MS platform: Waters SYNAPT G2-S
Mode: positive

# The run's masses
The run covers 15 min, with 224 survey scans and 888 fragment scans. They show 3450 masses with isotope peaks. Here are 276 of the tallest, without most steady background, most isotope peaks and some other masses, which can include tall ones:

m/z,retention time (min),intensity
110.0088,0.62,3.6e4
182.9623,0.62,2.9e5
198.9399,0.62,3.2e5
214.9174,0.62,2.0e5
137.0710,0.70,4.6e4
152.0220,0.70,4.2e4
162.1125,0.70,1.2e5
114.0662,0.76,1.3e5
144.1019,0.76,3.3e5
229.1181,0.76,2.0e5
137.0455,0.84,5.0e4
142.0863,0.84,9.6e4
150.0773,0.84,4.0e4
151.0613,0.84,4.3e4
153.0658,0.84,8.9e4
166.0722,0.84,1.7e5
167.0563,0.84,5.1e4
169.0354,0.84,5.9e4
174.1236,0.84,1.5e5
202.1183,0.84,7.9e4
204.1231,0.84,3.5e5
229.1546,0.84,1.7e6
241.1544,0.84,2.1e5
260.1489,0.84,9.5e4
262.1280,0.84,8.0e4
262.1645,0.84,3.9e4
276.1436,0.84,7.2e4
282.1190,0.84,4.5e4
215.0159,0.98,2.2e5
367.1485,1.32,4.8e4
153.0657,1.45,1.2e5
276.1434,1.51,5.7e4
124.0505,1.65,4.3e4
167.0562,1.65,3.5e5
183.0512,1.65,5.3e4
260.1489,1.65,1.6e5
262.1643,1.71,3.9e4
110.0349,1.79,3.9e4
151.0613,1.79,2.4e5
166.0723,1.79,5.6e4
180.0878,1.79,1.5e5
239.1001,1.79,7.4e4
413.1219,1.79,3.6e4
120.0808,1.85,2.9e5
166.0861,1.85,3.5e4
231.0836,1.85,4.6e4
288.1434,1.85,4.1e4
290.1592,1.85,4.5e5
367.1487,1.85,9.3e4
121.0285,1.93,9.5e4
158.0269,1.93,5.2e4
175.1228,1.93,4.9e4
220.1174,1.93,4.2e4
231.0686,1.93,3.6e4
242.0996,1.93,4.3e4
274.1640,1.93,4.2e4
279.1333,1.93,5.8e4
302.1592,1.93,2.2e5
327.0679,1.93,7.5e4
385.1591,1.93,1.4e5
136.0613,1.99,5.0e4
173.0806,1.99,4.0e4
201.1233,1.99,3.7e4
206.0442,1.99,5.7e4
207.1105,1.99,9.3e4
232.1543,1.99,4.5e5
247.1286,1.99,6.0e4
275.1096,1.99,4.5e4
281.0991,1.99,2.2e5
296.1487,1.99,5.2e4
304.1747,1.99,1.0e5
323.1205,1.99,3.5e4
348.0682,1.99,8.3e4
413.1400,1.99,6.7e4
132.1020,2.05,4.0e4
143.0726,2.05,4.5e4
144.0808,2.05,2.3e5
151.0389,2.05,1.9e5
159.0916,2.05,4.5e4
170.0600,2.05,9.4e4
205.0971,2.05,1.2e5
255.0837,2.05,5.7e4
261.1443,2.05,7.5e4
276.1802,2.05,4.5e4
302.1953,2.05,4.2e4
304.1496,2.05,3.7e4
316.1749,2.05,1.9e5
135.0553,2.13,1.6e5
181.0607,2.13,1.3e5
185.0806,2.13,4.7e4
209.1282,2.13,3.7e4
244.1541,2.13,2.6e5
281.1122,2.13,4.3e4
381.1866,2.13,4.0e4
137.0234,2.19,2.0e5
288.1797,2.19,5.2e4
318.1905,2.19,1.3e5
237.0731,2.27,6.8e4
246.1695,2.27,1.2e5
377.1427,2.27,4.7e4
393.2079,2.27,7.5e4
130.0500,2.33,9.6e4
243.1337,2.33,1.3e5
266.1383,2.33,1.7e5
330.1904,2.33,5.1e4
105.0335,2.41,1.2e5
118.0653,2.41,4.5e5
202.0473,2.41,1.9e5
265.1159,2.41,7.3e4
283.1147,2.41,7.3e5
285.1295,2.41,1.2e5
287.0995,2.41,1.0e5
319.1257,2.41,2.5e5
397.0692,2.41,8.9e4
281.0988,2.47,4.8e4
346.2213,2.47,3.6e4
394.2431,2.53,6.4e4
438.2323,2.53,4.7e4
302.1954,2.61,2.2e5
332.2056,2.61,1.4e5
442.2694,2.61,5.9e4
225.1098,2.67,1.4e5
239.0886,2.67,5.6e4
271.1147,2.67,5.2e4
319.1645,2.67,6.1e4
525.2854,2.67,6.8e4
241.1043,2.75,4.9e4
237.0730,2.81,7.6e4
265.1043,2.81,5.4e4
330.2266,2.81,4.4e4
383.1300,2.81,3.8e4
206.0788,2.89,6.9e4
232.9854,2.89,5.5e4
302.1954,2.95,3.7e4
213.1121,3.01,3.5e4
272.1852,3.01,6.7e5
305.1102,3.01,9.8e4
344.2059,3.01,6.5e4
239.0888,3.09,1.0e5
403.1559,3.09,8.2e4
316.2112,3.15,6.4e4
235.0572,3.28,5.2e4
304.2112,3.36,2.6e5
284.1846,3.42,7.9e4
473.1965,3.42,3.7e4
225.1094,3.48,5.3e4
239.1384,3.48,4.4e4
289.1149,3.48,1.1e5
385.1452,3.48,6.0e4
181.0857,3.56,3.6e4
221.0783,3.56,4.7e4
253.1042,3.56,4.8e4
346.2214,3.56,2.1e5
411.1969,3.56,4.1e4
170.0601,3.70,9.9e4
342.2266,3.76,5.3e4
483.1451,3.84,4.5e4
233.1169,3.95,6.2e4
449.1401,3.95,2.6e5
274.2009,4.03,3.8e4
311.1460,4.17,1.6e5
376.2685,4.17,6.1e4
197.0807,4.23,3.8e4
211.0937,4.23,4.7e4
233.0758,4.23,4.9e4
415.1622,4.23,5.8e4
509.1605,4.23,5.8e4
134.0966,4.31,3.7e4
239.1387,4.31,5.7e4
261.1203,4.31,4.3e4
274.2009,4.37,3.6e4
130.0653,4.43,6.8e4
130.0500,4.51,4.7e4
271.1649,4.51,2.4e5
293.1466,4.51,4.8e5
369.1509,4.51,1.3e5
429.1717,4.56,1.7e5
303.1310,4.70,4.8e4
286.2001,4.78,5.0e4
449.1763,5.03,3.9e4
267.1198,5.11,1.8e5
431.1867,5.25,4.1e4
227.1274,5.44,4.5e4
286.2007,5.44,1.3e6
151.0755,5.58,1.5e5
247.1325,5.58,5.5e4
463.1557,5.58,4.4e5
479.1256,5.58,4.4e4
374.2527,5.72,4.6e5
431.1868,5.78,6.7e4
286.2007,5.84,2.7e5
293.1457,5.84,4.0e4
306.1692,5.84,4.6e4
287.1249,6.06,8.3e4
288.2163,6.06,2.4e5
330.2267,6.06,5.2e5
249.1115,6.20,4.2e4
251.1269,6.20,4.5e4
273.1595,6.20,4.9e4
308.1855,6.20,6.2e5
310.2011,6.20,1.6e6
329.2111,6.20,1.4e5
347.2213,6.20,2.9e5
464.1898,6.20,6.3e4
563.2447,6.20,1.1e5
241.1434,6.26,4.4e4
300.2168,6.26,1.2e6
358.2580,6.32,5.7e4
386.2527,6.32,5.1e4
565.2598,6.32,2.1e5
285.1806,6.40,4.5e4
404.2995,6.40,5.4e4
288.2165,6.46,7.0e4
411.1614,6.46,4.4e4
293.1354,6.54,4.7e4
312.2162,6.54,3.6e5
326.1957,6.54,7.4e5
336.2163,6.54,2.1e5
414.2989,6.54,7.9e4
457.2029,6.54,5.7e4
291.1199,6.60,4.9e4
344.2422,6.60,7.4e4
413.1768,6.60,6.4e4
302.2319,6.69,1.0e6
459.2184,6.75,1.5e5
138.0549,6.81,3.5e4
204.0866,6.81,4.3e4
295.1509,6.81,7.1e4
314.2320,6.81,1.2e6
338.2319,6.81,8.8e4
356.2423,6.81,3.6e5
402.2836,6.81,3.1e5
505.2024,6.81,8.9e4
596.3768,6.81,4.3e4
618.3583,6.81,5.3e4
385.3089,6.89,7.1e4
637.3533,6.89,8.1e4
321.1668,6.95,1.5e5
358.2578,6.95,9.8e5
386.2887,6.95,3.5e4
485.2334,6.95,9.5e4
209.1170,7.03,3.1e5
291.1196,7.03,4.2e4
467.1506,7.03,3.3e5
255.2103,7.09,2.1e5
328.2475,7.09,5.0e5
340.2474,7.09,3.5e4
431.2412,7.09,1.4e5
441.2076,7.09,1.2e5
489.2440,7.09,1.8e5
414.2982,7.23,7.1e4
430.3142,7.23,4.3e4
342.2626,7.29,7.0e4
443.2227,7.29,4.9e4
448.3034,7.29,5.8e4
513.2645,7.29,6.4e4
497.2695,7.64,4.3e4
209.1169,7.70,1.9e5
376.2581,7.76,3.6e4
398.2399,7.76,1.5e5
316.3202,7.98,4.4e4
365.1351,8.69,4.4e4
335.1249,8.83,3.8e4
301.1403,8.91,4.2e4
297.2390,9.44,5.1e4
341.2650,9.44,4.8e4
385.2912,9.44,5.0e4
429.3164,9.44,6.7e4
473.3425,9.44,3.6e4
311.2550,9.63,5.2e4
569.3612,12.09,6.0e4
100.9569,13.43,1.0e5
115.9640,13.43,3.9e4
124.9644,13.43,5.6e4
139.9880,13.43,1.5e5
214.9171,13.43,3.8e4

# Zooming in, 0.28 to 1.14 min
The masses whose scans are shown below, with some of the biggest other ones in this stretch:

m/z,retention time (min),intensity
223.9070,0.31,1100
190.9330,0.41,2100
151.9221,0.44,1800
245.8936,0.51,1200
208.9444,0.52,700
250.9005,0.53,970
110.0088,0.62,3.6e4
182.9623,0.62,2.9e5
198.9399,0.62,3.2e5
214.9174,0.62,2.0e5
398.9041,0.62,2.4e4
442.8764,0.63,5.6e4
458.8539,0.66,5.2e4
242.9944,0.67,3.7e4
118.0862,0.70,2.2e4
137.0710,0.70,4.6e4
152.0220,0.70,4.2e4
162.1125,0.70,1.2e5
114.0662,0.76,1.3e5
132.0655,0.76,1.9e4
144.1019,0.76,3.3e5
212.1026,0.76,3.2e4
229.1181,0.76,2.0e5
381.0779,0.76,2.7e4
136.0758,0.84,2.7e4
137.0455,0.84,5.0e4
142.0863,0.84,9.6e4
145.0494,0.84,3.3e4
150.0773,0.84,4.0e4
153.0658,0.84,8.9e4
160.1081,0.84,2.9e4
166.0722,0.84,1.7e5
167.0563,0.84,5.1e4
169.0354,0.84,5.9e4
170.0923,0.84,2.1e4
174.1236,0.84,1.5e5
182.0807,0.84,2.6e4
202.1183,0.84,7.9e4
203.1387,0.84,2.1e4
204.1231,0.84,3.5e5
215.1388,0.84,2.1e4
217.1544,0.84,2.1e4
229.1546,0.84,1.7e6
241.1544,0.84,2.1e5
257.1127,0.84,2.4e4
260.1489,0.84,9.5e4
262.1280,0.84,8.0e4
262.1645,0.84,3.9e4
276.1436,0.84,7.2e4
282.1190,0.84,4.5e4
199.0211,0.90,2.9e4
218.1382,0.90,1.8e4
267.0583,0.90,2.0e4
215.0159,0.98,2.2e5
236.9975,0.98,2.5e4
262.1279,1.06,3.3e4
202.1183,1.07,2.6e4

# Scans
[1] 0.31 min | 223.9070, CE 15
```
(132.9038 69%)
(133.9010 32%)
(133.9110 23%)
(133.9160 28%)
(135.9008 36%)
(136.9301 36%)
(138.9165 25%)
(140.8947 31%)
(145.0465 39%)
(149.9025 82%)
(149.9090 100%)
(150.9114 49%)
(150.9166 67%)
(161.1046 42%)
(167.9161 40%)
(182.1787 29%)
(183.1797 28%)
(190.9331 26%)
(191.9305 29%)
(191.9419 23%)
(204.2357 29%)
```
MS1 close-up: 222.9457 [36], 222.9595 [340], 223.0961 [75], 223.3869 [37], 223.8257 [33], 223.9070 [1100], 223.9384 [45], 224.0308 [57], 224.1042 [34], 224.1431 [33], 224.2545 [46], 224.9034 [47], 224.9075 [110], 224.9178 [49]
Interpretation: Likely inorganic or metal-containing ion. This scan alone may not settle the call.

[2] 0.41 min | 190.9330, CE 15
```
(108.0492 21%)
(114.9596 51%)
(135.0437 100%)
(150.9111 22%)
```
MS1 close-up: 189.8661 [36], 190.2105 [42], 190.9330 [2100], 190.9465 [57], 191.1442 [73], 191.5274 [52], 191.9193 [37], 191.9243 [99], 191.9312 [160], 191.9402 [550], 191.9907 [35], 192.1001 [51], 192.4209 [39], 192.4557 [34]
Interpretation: Likely inorganic or metal-containing ion. This scan alone may not settle the call.

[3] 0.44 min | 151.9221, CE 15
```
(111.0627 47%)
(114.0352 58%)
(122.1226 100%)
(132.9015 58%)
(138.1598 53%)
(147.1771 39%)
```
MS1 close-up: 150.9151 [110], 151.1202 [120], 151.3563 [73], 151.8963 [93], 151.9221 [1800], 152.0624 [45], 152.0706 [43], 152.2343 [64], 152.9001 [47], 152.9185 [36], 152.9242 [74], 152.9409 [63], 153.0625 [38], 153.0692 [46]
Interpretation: Likely inorganic or metal-containing ion. This scan alone may not settle the call.

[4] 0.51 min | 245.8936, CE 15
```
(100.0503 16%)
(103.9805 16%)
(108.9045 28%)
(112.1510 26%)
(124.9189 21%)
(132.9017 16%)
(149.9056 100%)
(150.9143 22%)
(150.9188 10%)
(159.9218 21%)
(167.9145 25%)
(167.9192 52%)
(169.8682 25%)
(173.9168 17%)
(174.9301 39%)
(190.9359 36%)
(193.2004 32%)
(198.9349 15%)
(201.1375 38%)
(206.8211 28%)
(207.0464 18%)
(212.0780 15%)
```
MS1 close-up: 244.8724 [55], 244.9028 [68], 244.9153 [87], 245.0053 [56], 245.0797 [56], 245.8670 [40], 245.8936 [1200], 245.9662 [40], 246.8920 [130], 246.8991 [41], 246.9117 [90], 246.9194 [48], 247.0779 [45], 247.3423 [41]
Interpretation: Likely inorganic or metal-containing ion. This scan alone may not settle the call.

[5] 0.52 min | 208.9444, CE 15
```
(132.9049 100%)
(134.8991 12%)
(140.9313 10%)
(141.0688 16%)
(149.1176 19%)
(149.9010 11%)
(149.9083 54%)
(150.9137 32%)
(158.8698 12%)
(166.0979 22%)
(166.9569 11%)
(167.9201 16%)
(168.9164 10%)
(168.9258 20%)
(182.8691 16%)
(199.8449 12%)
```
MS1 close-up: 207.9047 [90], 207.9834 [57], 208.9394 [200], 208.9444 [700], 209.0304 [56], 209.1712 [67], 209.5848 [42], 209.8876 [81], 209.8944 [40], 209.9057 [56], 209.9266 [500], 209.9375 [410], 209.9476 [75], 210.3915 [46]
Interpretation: Likely inorganic or metal-containing ion. This scan alone may not settle the call.

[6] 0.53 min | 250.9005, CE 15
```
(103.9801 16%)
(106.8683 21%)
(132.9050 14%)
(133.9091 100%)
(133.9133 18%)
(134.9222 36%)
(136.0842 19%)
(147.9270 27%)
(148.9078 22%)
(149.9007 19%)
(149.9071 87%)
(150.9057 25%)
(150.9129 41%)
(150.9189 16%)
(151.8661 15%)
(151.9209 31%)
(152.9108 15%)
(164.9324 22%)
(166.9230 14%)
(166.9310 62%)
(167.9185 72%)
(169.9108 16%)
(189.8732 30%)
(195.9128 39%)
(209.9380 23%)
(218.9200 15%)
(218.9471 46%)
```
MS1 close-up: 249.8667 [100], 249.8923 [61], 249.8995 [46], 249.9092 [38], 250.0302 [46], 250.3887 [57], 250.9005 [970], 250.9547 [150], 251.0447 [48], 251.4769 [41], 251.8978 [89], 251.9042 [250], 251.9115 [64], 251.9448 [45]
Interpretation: Likely inorganic or metal-containing ion. This scan alone may not settle the call.

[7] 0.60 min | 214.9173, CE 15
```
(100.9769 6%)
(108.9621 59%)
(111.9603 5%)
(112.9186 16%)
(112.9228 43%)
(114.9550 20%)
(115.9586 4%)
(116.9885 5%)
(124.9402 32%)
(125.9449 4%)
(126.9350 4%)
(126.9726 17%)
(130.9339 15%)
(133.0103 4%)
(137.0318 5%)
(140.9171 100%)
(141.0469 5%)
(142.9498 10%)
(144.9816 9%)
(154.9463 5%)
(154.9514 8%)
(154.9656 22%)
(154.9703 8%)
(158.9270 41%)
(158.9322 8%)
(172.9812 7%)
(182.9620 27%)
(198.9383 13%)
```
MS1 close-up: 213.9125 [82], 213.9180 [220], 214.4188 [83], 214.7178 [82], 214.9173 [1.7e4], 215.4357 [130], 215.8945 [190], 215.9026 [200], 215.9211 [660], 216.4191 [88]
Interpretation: Likely inorganic or metal-containing ion.

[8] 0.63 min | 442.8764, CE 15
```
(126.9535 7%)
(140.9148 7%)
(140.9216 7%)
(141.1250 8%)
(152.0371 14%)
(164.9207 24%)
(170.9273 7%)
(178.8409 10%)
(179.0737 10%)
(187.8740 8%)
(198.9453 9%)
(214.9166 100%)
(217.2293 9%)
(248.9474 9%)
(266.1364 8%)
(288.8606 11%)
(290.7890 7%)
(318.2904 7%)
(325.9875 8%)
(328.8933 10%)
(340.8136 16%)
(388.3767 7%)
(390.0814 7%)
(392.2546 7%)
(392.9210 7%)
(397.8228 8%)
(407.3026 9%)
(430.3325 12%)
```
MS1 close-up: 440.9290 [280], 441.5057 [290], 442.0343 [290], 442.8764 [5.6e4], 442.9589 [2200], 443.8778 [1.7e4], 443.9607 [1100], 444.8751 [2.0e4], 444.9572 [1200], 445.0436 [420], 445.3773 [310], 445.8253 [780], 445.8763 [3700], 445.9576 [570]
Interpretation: Likely inorganic or metal-containing ion. This scan alone may not settle the call.

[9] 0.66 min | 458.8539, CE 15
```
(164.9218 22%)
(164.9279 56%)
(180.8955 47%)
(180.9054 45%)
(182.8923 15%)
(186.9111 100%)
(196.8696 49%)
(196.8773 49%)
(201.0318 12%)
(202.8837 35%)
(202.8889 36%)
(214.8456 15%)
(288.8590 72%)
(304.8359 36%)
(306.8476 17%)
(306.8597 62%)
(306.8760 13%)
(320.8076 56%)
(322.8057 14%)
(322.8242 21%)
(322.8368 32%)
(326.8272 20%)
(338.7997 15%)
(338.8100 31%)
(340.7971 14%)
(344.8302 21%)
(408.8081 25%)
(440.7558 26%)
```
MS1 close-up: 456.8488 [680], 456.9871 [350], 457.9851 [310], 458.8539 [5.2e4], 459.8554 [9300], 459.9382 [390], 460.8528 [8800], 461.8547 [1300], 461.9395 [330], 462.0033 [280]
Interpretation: Likely inorganic or metal-containing ion. This scan alone may not settle the call.

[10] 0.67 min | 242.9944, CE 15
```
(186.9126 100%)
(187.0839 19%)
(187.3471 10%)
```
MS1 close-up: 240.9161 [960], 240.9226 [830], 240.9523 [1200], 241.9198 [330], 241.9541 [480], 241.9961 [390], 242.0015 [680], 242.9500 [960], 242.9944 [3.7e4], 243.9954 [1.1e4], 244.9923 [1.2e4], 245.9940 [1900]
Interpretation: Likely inorganic or metal-containing ion. This scan alone may not settle the call.

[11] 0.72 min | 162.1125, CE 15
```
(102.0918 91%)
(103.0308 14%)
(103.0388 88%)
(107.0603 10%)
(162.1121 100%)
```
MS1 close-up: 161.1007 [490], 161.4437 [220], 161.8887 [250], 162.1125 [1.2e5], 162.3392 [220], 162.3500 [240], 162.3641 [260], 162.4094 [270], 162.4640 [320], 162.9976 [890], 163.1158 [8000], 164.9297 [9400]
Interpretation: Composition C7H16NO3+; not identified further. Likely class: Organonitrogen compounds. This scan alone may not settle the call.
Peak assignments: 102.0918: C5H12NO+ (C2H4O2 lost) | 103.0388: C4H7O3+ (C3H9N lost) | 162.1121: C7H16NO3+ precursor

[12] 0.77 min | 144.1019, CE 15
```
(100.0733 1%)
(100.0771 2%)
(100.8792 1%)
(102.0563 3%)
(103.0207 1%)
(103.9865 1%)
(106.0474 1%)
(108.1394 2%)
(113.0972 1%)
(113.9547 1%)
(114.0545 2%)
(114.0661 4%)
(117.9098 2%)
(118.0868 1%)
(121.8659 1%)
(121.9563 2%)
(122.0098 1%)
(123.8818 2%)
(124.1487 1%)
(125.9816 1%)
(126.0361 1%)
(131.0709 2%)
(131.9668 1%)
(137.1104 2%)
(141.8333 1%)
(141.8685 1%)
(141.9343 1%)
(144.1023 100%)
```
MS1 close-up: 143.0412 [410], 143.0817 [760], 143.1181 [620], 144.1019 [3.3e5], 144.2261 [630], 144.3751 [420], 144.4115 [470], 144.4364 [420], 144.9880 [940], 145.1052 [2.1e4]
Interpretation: Ion formula probably C7H14NO2+.

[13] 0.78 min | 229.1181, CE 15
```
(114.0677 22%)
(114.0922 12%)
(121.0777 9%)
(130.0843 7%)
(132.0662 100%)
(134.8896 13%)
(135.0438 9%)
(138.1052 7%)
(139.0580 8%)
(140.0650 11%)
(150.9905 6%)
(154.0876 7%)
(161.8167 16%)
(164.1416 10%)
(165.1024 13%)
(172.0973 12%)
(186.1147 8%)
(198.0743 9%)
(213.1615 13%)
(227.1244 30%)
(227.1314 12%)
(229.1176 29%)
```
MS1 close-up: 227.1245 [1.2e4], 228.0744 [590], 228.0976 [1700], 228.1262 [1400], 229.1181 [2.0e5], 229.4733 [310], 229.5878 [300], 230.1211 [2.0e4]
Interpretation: Likely formula C10H16N2O4 ([M+H]+, ion C10H17N2O4+). This scan alone may not settle the call.
Peak assignments: 114.0922: C6H12NO+ | 132.0662: C5H10NO3+ (C5H7NO lost) | 135.0438: C8H7O2+ | 154.0876: C8H12NO2+ (C2H5NO2 lost) | 165.1024: C9H13N2O+ (CH2O2 + H2O lost) | 172.0973: C8H14NO3+ (C2H3NO lost) | 229.1176: C10H17N2O4+ precursor

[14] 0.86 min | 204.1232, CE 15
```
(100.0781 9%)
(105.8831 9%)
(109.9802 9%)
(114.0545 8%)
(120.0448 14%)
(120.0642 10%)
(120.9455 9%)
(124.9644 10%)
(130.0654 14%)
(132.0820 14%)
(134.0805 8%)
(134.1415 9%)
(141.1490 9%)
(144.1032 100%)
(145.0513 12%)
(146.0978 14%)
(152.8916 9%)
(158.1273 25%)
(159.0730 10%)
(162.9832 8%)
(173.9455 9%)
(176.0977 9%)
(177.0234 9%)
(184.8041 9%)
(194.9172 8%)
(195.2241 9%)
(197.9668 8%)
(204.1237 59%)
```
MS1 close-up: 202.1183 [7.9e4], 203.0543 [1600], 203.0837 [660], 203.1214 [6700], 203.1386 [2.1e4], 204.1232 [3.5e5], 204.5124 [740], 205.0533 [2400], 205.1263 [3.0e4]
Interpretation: Ion formula probably C9H18NO4+.
Peak assignments: 114.0545: C5H8NO2+ (C4H10O2 lost) | 120.0448: C7H6NO+ | 132.0820: C9H10N+ | 134.0805: C5H12NO3+ (C4H6O lost) | 144.1032: C7H14NO2+ (C2H4O2 lost) | 204.1237: C9H18NO4+ precursor

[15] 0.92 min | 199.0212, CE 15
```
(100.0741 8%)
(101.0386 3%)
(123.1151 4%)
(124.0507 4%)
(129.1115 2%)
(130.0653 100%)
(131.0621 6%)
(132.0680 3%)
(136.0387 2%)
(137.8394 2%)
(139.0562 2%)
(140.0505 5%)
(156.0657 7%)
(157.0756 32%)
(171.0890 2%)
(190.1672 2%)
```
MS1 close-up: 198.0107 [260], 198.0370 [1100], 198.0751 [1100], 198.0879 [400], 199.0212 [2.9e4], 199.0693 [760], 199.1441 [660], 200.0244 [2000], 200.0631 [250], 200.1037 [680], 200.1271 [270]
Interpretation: Ion formula probably C6H8NaO6+. This ion alone may not settle the call. Some main peaks are unassigned, so the spectrum may be mixed.

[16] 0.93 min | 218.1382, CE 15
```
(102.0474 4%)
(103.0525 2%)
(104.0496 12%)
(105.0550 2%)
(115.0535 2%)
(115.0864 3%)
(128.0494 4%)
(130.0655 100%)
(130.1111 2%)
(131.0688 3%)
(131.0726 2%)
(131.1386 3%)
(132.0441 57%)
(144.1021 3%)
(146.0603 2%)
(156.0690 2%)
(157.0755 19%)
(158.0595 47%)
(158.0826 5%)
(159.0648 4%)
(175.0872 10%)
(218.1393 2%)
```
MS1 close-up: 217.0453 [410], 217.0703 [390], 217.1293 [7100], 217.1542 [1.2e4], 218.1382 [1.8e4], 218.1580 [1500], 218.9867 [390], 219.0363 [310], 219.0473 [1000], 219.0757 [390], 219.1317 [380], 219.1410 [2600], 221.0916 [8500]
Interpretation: Unassigned.

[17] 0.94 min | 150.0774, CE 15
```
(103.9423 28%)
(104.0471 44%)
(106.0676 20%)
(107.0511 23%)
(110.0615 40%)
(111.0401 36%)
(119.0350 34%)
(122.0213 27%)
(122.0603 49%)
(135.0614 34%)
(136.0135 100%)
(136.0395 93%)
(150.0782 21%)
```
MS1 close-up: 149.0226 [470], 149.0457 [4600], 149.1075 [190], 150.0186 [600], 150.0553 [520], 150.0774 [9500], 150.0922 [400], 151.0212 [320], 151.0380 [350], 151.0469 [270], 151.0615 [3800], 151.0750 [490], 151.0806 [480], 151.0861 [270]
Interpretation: Ion formula probably C6H8N5+. This scan alone may not settle the call. Some main peaks are unassigned, so the spectrum may be mixed.

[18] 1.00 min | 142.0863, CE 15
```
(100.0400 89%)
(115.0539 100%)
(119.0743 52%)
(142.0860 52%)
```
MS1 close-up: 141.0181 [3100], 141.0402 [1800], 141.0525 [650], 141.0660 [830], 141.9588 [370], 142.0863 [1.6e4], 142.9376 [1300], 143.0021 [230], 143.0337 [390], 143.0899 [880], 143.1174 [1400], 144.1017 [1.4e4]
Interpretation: Ion formula probably C7H12NO2+. Possibly formed in the source. Some main peaks are unassigned, so the spectrum may be mixed.

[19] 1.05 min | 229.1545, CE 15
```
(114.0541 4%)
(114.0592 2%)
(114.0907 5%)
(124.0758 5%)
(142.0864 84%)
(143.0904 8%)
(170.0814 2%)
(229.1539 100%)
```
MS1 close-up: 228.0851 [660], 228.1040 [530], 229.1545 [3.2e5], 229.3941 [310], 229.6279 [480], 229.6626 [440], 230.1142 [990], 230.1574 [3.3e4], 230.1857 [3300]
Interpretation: Tentatively Tmap, CC(C(=O)N1CCCC1C(=O)[O-])[N+](C)(C)C (C11H21N2O3, [M]+).
Peak assignments: 114.0541: C5H8NO2+ | 114.0907: C6H12NO+ | 124.0758: C7H10NO+ | 142.0864: C7H12NO2+ (C4H9NO lost) | 229.1539: C11H21N2O3+ precursor
Ranked candidates: Tmap, CC(C(=O)N1CCCC1C(=O)[O-])[N+](C)(C)C as [M]+: 0.68 | C[N+](C)(C)CCC(=O)N1CCCC1C(=O)O as [M]+ (in silico): 0.03 | not listed: 0.29

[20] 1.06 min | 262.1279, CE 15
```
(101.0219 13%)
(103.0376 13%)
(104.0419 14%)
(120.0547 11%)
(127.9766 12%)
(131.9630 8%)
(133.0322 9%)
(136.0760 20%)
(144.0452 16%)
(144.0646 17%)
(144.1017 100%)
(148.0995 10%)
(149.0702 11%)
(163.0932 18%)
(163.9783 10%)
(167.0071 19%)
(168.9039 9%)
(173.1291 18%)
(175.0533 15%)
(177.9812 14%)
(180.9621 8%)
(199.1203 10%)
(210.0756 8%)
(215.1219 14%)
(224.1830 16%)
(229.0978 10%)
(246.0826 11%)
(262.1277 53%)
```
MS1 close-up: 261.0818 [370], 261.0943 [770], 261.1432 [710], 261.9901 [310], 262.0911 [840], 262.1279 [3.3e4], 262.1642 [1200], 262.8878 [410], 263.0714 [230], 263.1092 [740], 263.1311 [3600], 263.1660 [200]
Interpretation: Candidate ion formulas, none certain: C11H20NO6+, score 0.15.

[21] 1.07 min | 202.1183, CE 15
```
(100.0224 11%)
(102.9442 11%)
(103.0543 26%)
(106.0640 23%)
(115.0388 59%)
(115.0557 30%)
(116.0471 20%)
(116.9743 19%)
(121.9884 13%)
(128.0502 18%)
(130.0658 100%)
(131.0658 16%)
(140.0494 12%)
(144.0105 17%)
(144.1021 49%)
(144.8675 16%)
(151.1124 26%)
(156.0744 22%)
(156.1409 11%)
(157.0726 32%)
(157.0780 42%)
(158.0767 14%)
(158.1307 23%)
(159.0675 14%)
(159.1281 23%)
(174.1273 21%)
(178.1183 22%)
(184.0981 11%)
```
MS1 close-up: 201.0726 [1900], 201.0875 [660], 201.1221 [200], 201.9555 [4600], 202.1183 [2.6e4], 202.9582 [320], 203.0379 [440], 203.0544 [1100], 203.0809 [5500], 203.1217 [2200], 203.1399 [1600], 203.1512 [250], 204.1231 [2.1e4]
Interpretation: Unassigned.

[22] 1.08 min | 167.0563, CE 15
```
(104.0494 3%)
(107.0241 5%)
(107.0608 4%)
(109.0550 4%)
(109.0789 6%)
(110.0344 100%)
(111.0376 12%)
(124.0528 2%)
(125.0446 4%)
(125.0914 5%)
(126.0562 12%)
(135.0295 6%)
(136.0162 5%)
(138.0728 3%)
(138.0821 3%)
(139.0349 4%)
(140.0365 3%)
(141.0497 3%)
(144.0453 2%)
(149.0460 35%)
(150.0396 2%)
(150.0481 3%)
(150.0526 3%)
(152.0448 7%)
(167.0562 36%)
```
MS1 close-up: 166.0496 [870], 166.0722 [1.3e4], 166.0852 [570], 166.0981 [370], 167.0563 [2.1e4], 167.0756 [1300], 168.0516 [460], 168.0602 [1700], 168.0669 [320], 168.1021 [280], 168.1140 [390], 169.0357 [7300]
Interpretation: Tentatively 1-Methylxanthine, Cn1c(=O)[nH]c2nc[nH]c2c1=O (C6H6N4O2, [M+H]+).
Peak assignments: 107.0241: C5H3N2O+ (CH4N2O lost) | 110.0344: C4H4N3O+ (C2H3NO lost) | 135.0295: C5H3N4O+ (CH4O lost) | 149.0460: C6H5N4O+ (H2O lost) | 167.0562: C6H7N4O2+ precursor
Ranked candidates for C6H6N4O2 [M+H]+: 1-Methylxanthine, Cn1c(=O)[nH]c2nc[nH]c2c1=O: 0.57 | 2-methoxy-1,7-dihydropurin-6-one, COc1nc2nc[nH]c2c(=O)[nH]1: 0.08 | 1-hydroxy-6-methoxypurine, COc1c2ncnc-2ncn1O: 0.07 | not listed: 0.28

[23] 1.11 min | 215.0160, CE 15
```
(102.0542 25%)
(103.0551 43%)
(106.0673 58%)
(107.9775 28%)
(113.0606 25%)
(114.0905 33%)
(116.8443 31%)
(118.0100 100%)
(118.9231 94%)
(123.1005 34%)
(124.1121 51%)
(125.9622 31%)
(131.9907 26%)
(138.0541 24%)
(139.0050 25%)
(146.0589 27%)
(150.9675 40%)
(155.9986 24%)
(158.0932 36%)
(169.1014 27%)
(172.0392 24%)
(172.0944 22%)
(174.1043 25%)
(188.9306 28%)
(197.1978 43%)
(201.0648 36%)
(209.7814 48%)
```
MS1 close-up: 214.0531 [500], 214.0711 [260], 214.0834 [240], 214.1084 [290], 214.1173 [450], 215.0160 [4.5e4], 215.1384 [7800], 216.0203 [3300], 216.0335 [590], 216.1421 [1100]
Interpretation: No annotation.

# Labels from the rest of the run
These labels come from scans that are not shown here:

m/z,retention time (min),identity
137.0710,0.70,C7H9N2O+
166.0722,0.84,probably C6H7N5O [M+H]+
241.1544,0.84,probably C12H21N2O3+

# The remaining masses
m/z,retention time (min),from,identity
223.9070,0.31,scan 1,probably an inorganic or metal-containing ion
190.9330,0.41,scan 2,probably an inorganic or metal-containing ion
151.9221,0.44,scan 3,probably an inorganic or metal-containing ion
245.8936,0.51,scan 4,probably an inorganic or metal-containing ion
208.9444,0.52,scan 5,probably an inorganic or metal-containing ion
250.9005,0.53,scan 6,probably an inorganic or metal-containing ion
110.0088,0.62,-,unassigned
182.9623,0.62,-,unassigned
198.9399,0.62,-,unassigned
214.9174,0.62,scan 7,probably an inorganic or metal-containing ion
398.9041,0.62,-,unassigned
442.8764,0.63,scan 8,probably an inorganic or metal-containing ion
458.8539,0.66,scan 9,probably an inorganic or metal-containing ion
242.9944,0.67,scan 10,probably an inorganic or metal-containing ion
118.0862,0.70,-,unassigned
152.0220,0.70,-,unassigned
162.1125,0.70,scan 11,probably C7H16NO3+
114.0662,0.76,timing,probably an in-source fragment of the molecule that gives 229.1181 (C10H16N2O4)
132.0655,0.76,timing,probably an in-source fragment of the molecule that gives 229.1181 (C10H16N2O4)
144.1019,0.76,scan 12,tentatively C7H14NO2+
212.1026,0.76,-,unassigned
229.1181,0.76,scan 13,probably C10H16N2O4 [M+H]+
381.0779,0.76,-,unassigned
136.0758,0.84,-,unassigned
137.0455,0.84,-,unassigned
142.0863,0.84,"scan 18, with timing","C7H12NO2+, probably an in-source fragment of the molecule that gives 229.1546 (tentatively Tmap)"
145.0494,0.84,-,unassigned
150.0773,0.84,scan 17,tentatively C6H8N5+ (the spectrum may be mixed)
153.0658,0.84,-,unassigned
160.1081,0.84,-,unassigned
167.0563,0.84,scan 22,"tentatively 1-Methylxanthine, C6H6N4O2 [M+H]+"
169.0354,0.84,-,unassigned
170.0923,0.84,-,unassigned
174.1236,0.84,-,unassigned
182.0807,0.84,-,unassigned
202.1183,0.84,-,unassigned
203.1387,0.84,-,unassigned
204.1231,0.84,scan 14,tentatively C9H18NO4+
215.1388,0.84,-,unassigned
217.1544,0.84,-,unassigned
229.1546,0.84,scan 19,"tentatively Tmap, C11H21N2O3 [M]+"
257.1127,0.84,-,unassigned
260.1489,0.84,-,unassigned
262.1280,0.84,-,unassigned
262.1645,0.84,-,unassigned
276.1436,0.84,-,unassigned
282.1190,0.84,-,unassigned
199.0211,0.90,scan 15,tentatively C6H8NaO6+ (the spectrum may be mixed)
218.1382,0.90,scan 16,unassigned
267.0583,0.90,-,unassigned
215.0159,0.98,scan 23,unassigned
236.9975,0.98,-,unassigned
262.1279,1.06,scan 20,unassigned
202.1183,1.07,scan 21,unassigned

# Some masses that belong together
- At 0.76 min, 3 masses probably come from one molecule, C10H16N2O4: 229.1181 [M+H]+, 114.0662 fragment and 132.0655 fragment.
- At 0.84 min, 2 masses probably come from one molecule, tentatively Tmap (C11H21N2O3): 229.1546 [M]+ and 142.0863 fragment.